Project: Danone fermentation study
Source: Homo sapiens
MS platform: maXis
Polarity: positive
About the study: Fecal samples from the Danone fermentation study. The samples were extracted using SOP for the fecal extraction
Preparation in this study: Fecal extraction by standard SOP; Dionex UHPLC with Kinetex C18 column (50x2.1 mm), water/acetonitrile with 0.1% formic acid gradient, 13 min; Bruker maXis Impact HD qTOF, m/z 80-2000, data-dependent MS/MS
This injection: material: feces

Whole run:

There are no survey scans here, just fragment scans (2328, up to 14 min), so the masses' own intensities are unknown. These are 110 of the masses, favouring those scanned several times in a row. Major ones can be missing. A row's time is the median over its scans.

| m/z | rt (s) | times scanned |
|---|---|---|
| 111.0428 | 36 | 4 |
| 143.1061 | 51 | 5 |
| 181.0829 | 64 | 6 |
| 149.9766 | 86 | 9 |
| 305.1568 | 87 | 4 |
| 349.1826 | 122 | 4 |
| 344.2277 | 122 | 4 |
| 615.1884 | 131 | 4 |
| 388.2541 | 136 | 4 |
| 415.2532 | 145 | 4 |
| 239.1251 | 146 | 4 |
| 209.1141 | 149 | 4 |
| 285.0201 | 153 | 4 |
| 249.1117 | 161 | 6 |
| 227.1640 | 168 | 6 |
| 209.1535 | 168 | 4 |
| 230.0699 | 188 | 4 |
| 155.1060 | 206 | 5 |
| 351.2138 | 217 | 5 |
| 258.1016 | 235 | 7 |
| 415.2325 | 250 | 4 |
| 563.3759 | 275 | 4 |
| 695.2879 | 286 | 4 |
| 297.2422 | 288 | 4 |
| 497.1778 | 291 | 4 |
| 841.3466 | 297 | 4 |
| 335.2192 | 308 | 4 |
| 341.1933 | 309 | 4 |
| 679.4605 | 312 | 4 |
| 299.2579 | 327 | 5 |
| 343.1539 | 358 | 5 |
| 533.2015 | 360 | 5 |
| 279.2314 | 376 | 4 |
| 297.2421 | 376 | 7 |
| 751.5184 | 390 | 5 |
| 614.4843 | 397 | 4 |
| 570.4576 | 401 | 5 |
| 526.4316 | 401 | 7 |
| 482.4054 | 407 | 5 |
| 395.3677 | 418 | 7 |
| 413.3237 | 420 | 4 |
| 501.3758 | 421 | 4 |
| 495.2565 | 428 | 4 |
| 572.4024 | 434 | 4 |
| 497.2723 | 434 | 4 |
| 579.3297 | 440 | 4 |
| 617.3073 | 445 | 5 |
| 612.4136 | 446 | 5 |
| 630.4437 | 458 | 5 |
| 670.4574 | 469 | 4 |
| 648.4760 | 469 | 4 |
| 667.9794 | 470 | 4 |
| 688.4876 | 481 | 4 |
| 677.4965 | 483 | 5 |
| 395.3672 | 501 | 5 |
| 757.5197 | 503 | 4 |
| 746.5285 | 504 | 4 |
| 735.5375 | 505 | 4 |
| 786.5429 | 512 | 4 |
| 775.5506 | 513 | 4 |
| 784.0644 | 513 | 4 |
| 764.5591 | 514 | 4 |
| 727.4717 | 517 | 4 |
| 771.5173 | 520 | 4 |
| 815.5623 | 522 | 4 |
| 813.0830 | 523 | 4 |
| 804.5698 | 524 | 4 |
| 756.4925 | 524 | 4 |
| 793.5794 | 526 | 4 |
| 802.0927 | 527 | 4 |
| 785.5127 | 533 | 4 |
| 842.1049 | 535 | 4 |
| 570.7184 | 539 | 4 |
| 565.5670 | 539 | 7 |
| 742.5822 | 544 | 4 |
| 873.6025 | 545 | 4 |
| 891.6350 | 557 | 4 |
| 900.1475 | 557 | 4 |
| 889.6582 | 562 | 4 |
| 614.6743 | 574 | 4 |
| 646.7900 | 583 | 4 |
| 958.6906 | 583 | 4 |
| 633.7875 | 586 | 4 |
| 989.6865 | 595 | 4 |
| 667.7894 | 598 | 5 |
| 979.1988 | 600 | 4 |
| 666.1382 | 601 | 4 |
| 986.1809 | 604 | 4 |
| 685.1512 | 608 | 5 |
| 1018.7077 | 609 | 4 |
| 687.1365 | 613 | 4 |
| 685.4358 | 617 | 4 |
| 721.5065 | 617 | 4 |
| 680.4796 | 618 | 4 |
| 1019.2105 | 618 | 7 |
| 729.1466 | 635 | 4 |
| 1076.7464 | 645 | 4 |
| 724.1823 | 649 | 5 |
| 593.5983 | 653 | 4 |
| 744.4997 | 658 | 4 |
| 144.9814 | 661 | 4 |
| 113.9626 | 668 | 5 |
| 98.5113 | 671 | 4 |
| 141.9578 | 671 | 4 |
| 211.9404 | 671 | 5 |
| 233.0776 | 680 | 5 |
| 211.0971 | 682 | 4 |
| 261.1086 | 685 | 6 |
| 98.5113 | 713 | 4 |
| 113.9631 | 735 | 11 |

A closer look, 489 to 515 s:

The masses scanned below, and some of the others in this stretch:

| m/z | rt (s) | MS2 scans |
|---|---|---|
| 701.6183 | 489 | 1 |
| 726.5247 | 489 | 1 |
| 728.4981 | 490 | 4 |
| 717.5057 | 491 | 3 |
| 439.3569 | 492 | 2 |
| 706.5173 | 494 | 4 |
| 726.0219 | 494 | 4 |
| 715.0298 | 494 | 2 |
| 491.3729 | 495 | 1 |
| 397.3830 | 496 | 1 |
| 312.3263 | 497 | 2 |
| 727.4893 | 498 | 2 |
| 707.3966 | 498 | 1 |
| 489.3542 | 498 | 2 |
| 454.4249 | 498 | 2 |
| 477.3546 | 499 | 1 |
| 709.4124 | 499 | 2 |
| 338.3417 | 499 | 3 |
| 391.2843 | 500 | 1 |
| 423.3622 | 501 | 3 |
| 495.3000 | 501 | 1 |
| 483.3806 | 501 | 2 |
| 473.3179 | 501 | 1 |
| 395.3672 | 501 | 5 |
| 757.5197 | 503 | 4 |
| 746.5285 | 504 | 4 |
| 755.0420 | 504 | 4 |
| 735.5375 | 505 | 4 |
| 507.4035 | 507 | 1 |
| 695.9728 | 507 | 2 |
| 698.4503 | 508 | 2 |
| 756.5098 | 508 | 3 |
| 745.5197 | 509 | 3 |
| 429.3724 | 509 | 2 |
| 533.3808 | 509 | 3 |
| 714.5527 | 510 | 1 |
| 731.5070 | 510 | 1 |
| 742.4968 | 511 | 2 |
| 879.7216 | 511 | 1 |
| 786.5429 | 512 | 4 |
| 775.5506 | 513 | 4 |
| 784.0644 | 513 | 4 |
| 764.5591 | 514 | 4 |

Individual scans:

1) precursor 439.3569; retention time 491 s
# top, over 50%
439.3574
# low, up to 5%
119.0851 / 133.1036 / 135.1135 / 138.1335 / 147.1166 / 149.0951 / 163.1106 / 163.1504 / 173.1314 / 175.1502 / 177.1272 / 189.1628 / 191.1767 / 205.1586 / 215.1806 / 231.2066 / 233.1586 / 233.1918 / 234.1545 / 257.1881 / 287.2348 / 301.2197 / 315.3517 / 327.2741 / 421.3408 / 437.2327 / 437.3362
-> The ion is C30H47O2+.

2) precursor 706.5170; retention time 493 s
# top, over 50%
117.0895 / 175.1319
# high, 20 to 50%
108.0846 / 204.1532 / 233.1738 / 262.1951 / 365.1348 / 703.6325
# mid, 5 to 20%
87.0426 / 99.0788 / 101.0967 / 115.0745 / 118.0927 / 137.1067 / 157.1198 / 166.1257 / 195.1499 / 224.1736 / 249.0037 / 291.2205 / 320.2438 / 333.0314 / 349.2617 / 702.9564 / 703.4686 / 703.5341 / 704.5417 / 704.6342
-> Small ions: 137.1067 C8H13N2+, 101.0967 C6H13O+. Formula: undetermined. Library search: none.

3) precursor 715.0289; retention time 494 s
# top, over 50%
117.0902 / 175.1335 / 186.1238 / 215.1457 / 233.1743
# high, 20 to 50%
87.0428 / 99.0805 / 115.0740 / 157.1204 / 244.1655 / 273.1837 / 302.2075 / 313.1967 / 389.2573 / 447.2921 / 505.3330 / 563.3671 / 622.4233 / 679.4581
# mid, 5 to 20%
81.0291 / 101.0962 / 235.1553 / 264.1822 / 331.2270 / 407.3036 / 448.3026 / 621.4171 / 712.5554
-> Small ions: 101.0962 C6H13O+, 99.0805 C6H11O+. Formula: undetermined. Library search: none.

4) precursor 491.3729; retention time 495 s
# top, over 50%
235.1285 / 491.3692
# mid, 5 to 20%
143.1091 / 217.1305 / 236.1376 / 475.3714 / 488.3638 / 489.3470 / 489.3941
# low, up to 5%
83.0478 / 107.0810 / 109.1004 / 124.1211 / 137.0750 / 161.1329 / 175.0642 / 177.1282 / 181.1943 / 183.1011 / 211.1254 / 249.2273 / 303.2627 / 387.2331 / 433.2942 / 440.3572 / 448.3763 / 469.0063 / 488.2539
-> Best ion formula, uncertain: C30H51O5+.

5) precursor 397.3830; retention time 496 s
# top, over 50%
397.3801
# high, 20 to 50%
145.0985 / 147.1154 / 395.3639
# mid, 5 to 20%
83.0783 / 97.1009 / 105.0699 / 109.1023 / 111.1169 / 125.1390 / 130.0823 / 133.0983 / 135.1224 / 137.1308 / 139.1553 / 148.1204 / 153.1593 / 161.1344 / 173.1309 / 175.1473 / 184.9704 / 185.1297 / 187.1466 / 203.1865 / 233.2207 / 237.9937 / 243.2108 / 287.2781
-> Best ion formula, uncertain: C29H49+.

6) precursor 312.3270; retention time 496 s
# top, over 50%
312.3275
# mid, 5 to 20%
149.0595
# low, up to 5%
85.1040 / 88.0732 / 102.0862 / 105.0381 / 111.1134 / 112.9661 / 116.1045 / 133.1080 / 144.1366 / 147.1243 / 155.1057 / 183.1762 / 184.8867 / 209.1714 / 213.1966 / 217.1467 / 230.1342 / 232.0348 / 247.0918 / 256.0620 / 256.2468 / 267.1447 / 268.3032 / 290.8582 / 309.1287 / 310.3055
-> Best ion formula, uncertain: C20H42NO+. A better scan would help confirm this.

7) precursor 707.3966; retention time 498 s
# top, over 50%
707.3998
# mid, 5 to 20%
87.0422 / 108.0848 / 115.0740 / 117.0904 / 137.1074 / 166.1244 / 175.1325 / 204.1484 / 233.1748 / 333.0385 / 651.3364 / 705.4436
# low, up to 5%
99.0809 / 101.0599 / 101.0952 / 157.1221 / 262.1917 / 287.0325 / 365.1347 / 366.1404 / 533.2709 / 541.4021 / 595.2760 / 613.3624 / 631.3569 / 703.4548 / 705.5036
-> Precursor loses C4H8 to 651.3364. Small ions: 137.1074 C8H13N2+, 101.0599 C5H9O2+, 99.0809 C6H11O+. Formula: undetermined. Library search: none.

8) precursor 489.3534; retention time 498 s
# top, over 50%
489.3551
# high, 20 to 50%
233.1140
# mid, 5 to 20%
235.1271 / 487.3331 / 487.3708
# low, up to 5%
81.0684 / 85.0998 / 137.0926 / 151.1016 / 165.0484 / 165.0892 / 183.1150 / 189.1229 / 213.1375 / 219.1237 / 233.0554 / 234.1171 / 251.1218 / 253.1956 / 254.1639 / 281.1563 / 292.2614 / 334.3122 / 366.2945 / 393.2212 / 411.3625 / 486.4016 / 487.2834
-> Likely formula C28H50O5 ([M+Na]+, ion C28H50NaO5+). A better scan would help confirm this.
Assigned peaks: m/z 489.3551 C28H50NaO5+ (precursor) | m/z 233.1140 C12H18NaO3+

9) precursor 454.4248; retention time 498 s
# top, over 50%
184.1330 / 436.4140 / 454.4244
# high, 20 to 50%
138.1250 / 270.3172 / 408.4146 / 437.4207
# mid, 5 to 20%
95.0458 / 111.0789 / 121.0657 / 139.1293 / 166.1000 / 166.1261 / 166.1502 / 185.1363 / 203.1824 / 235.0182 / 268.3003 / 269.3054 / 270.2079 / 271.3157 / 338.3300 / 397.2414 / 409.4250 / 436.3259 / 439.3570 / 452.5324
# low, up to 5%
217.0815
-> Likely formula C28H55NO3 ([M+H]+, ion C28H56NO3+). A better scan would help confirm this.
Assigned peaks: m/z 454.4244 C28H56NO3+ (precursor) | m/z 436.4140 C28H54NO2+ loss of H2O | m/z 268.3003 C18H38N+ | m/z 184.1330 C10H18NO2+
Chance of each structure for C28H55NO3 [M+H]+: 0.30 10-(octadecylamino)-10-oxodecanoic acid, CCCCCCCCCCCCCCCCCCNC(=O)CCCCCCCCC(=O)O | 0.70 other

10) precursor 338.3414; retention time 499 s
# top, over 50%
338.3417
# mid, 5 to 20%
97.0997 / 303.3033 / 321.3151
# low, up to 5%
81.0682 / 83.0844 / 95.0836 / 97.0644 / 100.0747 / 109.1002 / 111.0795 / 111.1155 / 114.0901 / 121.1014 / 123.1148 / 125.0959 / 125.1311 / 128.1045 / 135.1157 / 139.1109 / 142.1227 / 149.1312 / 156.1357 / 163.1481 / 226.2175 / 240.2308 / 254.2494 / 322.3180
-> A weak lead: FA 22:1 amide, C22H43NO, [M+H]+. A better scan would help confirm this.
Assigned peaks: m/z 338.3417 C22H44NO+ (precursor) | m/z 321.3151 C22H41O+ loss of NH3 | m/z 303.3033 C22H39+ loss of H2O + NH3 | m/z 240.2308 C15H30NO+ loss of C7H14 | m/z 226.2175 C14H28NO+ | m/z 163.1481 C12H19+ | m/z 142.1227 C8H16NO+ | m/z 139.1109 C9H15O+ | m/z 135.1157 C10H15+ | m/z 125.0959 C8H13O+ | m/z 121.1014 C9H13+ | m/z 111.0795 C7H11O+ | m/z 109.1002 C8H13+ | m/z 100.0747 C5H10NO+ | m/z 97.0644 C6H9O+

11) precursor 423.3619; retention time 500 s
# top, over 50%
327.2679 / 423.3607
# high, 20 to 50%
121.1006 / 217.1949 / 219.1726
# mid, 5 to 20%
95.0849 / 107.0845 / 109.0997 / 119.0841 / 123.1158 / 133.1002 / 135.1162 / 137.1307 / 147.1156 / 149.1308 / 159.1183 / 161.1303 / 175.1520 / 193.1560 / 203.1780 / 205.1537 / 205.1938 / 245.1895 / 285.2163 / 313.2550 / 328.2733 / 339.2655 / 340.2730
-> Likely formula C30H46O ([M+H]+, ion C30H47O+).
Assigned peaks: m/z 423.3607 C30H47O+ (precursor) | m/z 327.2679 C23H35O+ loss of C7H12 | m/z 245.1895 C17H25O+ | m/z 217.1949 C16H25+ | m/z 205.1938 C15H25+ | m/z 203.1780 C15H23+ | m/z 135.1162 C10H15+ | m/z 133.1002 C10H13+ | m/z 123.1158 C9H15+ | m/z 121.1006 C9H13+ | m/z 107.0845 C8H11+ | m/z 95.0849 C7H11+

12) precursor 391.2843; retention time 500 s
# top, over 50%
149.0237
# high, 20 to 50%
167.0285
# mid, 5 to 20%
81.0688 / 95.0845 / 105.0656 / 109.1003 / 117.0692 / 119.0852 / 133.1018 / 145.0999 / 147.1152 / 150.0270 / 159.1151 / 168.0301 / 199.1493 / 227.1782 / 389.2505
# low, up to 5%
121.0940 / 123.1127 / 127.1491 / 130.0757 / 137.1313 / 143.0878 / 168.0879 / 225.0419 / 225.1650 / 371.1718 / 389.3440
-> The ion is C24H39O4+.
Assigned peaks: m/z 227.1782 C17H23+ | m/z 149.0237 C8H5O3+ | m/z 133.1018 C10H13+ | m/z 119.0852 C9H11+ | m/z 117.0692 C9H9+ | m/z 109.1003 C8H13+ | m/z 95.0845 C7H11+ | m/z 81.0688 C6H9+

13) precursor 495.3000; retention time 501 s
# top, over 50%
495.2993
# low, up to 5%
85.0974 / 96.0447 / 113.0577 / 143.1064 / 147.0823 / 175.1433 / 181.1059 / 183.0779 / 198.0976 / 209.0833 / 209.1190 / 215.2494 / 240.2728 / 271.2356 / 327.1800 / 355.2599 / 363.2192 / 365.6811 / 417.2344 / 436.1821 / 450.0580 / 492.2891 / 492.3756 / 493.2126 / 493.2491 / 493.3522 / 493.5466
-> The ion is C29H45NaO3P+. Another ion of the same compound would help confirm this.

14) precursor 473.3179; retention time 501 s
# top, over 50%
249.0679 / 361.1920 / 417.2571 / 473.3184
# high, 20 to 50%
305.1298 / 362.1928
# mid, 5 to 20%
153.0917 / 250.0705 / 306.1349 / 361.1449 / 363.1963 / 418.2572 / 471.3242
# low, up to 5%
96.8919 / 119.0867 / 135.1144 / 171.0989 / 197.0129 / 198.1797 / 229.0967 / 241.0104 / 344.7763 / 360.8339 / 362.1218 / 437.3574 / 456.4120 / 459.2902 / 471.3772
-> Likely formula C29H45O3P ([M+H]+, ion C29H46O3P+).
Assigned peaks: m/z 473.3184 C29H46O3P+ (precursor) | m/z 417.2571 C25H38O3P+ loss of C4H8 | m/z 361.1920 C21H30O3P+ | m/z 305.1298 C17H22O3P+ | m/z 249.0679 C13H14O3P+
Chance of each structure for C29H45O3P [M+H]+: 0.25 CC(C)(C)c1ccc(OP(C)(=O)Oc2ccc(C(C)(C)C)cc2C(C)(C)C)c(C(C)(C)C)c1 | 0.14 bis(2,4-ditert-butylphenyl) methyl phosphite, COP(Oc1ccc(C(C)(C)C)cc1C(C)(C)C)Oc1ccc(C(C)(C)C)cc1C(C)(C)C | 0.11 Cc1cc(C(C)(C)C)c(OP(O)Oc2ccc(C(C)(C)C)cc2C(C)(C)C)c(C(C)(C)C)c1 | 0.50 other

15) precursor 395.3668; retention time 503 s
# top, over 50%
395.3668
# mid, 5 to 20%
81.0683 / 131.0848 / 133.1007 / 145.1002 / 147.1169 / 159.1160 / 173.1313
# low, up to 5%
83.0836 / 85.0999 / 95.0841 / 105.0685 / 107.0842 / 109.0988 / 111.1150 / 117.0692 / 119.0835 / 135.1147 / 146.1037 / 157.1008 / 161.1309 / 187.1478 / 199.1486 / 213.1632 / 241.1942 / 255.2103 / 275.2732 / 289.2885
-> Best ion formula, uncertain: C29H47+.
Assigned peaks: m/z 395.3668 C29H47+ (precursor) | m/z 289.2885 C21H37+ | m/z 275.2732 C20H35+ | m/z 255.2103 C19H27+ | m/z 241.1942 C18H25+ | m/z 213.1632 C16H21+ | m/z 199.1486 C15H19+ | m/z 187.1478 C14H19+ | m/z 173.1313 C13H17+ | m/z 159.1160 C12H15+ | m/z 157.1008 C12H13+ | m/z 147.1169 C11H15+ | m/z 145.1002 C11H13+ | m/z 133.1007 C10H13+ | m/z 131.0848 C10H11+ | m/z 117.0692 C9H9+
Chance of each structure: 0.19 Ikshusterol, CCC(CCC(C)C1CCC2C3C(O)C=C4CC(O)CCC4(C)C3CCC12C)C(C)C as [M+H-2H2O]+ | 0.04 Stigmast-4-ene-3,6-diol, CCC(CCC(C)C1CCC2C3CC(O)C4=CC(O)CCC4(C)C3CCC12C)C(C)C as [M+H-2H2O]+ | 0.04 CCC(CCC(C)C1CCC2C3C=CC4=CC=CCC4(C)C3CCC12C)C(C)C as [M+H]+ | 0.73 other

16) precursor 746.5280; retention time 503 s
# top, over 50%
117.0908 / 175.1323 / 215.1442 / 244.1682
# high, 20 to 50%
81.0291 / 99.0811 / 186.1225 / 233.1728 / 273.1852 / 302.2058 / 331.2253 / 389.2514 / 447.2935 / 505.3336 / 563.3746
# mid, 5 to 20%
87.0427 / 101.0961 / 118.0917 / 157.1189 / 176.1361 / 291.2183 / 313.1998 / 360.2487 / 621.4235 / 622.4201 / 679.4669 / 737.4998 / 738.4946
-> Small ions: 101.0961 C6H13O+, 99.0811 C6H11O+. Formula: undetermined. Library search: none.

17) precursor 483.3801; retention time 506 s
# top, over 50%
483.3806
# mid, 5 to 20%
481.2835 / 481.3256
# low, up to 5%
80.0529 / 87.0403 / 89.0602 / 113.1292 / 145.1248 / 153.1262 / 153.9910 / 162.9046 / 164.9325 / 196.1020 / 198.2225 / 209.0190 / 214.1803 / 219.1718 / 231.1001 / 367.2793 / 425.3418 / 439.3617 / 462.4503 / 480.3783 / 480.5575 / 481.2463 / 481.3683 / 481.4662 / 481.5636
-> Best ion formula, uncertain: C30H52NaO3+. Another ion of the same compound would help confirm this.

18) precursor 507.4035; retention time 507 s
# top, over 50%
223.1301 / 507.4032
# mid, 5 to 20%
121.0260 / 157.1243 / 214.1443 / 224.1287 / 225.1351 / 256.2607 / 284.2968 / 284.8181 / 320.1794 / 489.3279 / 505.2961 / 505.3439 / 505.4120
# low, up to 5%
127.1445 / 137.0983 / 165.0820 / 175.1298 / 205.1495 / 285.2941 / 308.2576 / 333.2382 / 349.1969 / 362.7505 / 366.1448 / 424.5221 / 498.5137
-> Likely formula C29H56O5 ([M+Na]+, ion C29H56NaO5+). A better scan would help confirm this.
Assigned peaks: m/z 507.4032 C29H56NaO5+ (precursor) | m/z 333.2382 C19H34NaO3+ | m/z 223.1301 C11H20NaO3+ | m/z 121.0260 C5H6NaO2+

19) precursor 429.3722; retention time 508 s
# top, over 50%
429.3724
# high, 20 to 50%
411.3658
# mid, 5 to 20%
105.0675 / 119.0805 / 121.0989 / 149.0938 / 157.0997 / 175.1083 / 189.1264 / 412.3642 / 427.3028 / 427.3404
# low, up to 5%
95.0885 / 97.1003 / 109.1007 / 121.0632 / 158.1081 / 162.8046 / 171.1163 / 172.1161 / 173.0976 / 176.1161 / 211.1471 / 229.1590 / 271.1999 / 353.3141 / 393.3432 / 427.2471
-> The ion is C29H49O2+.

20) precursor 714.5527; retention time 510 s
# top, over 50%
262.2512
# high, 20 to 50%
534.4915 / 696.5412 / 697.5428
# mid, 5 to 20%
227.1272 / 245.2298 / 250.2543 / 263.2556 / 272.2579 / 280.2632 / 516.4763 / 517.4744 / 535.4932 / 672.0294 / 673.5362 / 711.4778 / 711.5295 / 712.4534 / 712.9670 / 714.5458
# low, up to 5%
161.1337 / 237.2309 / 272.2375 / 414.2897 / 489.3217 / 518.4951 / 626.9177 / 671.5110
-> A weak lead: HexCer 34:2;O3, C40H75NO9, [M+H]+.
Assigned peaks: m/z 714.5458 C40H76NO9+ (precursor) | m/z 696.5412 C40H74NO8+ loss of H2O | m/z 671.5110 C38H71O9+ loss of C2H5N | m/z 518.4951 C34H64NO2+ | m/z 517.4744 C38H61+ | m/z 516.4763 C34H62NO2+ | m/z 280.2632 C18H34NO+ | m/z 272.2579 C16H34NO2+ | m/z 272.2375 C19H30N+ | m/z 262.2512 C18H32N+ | m/z 227.1272 C12H19O4+

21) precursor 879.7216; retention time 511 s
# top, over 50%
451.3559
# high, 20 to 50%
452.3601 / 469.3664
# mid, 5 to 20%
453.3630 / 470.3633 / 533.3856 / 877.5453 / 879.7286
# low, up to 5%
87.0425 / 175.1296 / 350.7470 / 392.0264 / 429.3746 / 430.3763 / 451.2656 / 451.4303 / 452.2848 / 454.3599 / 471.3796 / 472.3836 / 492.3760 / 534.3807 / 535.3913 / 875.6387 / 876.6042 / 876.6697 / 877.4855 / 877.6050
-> Best ion formula, uncertain: C58H96NaO4+. Likely class: Steroids and steroid derivatives.
Assigned peaks: m/z 879.7286 C58H96NaO4+ (precursor) | m/z 471.3796 C29H52NaO3+

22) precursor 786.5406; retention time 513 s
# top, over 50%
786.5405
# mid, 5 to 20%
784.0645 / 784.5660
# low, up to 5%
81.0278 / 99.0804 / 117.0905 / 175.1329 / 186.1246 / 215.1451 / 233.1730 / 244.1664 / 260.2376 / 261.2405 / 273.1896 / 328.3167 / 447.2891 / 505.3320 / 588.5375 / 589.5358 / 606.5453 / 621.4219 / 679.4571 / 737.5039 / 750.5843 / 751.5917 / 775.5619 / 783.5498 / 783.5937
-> Best ion formula, uncertain: C46H77NO7P+. A better scan would help confirm this.

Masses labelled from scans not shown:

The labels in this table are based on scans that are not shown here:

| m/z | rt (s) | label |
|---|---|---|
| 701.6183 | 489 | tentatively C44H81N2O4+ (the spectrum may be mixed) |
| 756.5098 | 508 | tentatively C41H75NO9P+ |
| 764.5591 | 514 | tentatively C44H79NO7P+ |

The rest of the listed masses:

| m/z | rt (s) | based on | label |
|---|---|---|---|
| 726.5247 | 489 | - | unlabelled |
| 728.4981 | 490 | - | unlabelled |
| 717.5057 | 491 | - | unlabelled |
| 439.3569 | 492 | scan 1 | probably C30H47O2+ |
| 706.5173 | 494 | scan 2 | unlabelled |
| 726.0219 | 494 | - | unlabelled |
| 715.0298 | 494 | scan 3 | unlabelled |
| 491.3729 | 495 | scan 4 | tentatively C30H51O5+ |
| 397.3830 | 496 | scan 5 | tentatively C29H49+ |
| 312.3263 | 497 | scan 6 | tentatively C20H42NO+ |
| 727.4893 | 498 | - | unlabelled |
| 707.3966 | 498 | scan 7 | unlabelled |
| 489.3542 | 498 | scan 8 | probably C28H50O5 [M+Na]+ |
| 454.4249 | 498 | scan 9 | probably C28H55NO3 [M+H]+ |
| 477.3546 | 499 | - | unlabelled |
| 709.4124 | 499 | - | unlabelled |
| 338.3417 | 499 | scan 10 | tentatively FA 22:1 amide, C22H43NO [M+H]+, usually a lab contaminant |
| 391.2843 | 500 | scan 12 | C24H39O4+ |
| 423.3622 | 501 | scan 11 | probably C30H46O [M+H]+ |
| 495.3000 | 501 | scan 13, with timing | probably [M+Na]+ of the molecule that gives 473.3179 (C29H45O3P) |
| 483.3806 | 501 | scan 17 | tentatively C30H52NaO3+ |
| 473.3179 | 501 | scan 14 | probably C29H45O3P [M+H]+ |
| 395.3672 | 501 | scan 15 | tentatively C29H47+ |
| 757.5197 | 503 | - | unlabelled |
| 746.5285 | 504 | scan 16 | unlabelled |
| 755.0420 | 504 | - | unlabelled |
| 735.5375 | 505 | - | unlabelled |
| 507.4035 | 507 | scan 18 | probably C29H56O5 [M+Na]+ |
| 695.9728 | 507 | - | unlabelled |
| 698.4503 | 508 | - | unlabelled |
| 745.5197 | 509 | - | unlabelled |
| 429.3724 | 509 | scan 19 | probably C29H49O2+ |
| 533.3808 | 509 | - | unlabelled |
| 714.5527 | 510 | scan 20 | tentatively HexCer 34:2;O3, C40H75NO9 [M+H]+ |
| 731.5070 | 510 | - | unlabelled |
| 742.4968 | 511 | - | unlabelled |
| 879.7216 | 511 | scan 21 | tentatively C58H96NaO4+ |
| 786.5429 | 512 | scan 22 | tentatively C46H77NO7P+ |
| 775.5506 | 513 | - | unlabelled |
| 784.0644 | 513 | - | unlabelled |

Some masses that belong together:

- At 501 s, 2 masses probably come from one molecule, C29H45O3P: 473.3179 [M+H]+ and 495.3000 [M+Na]+.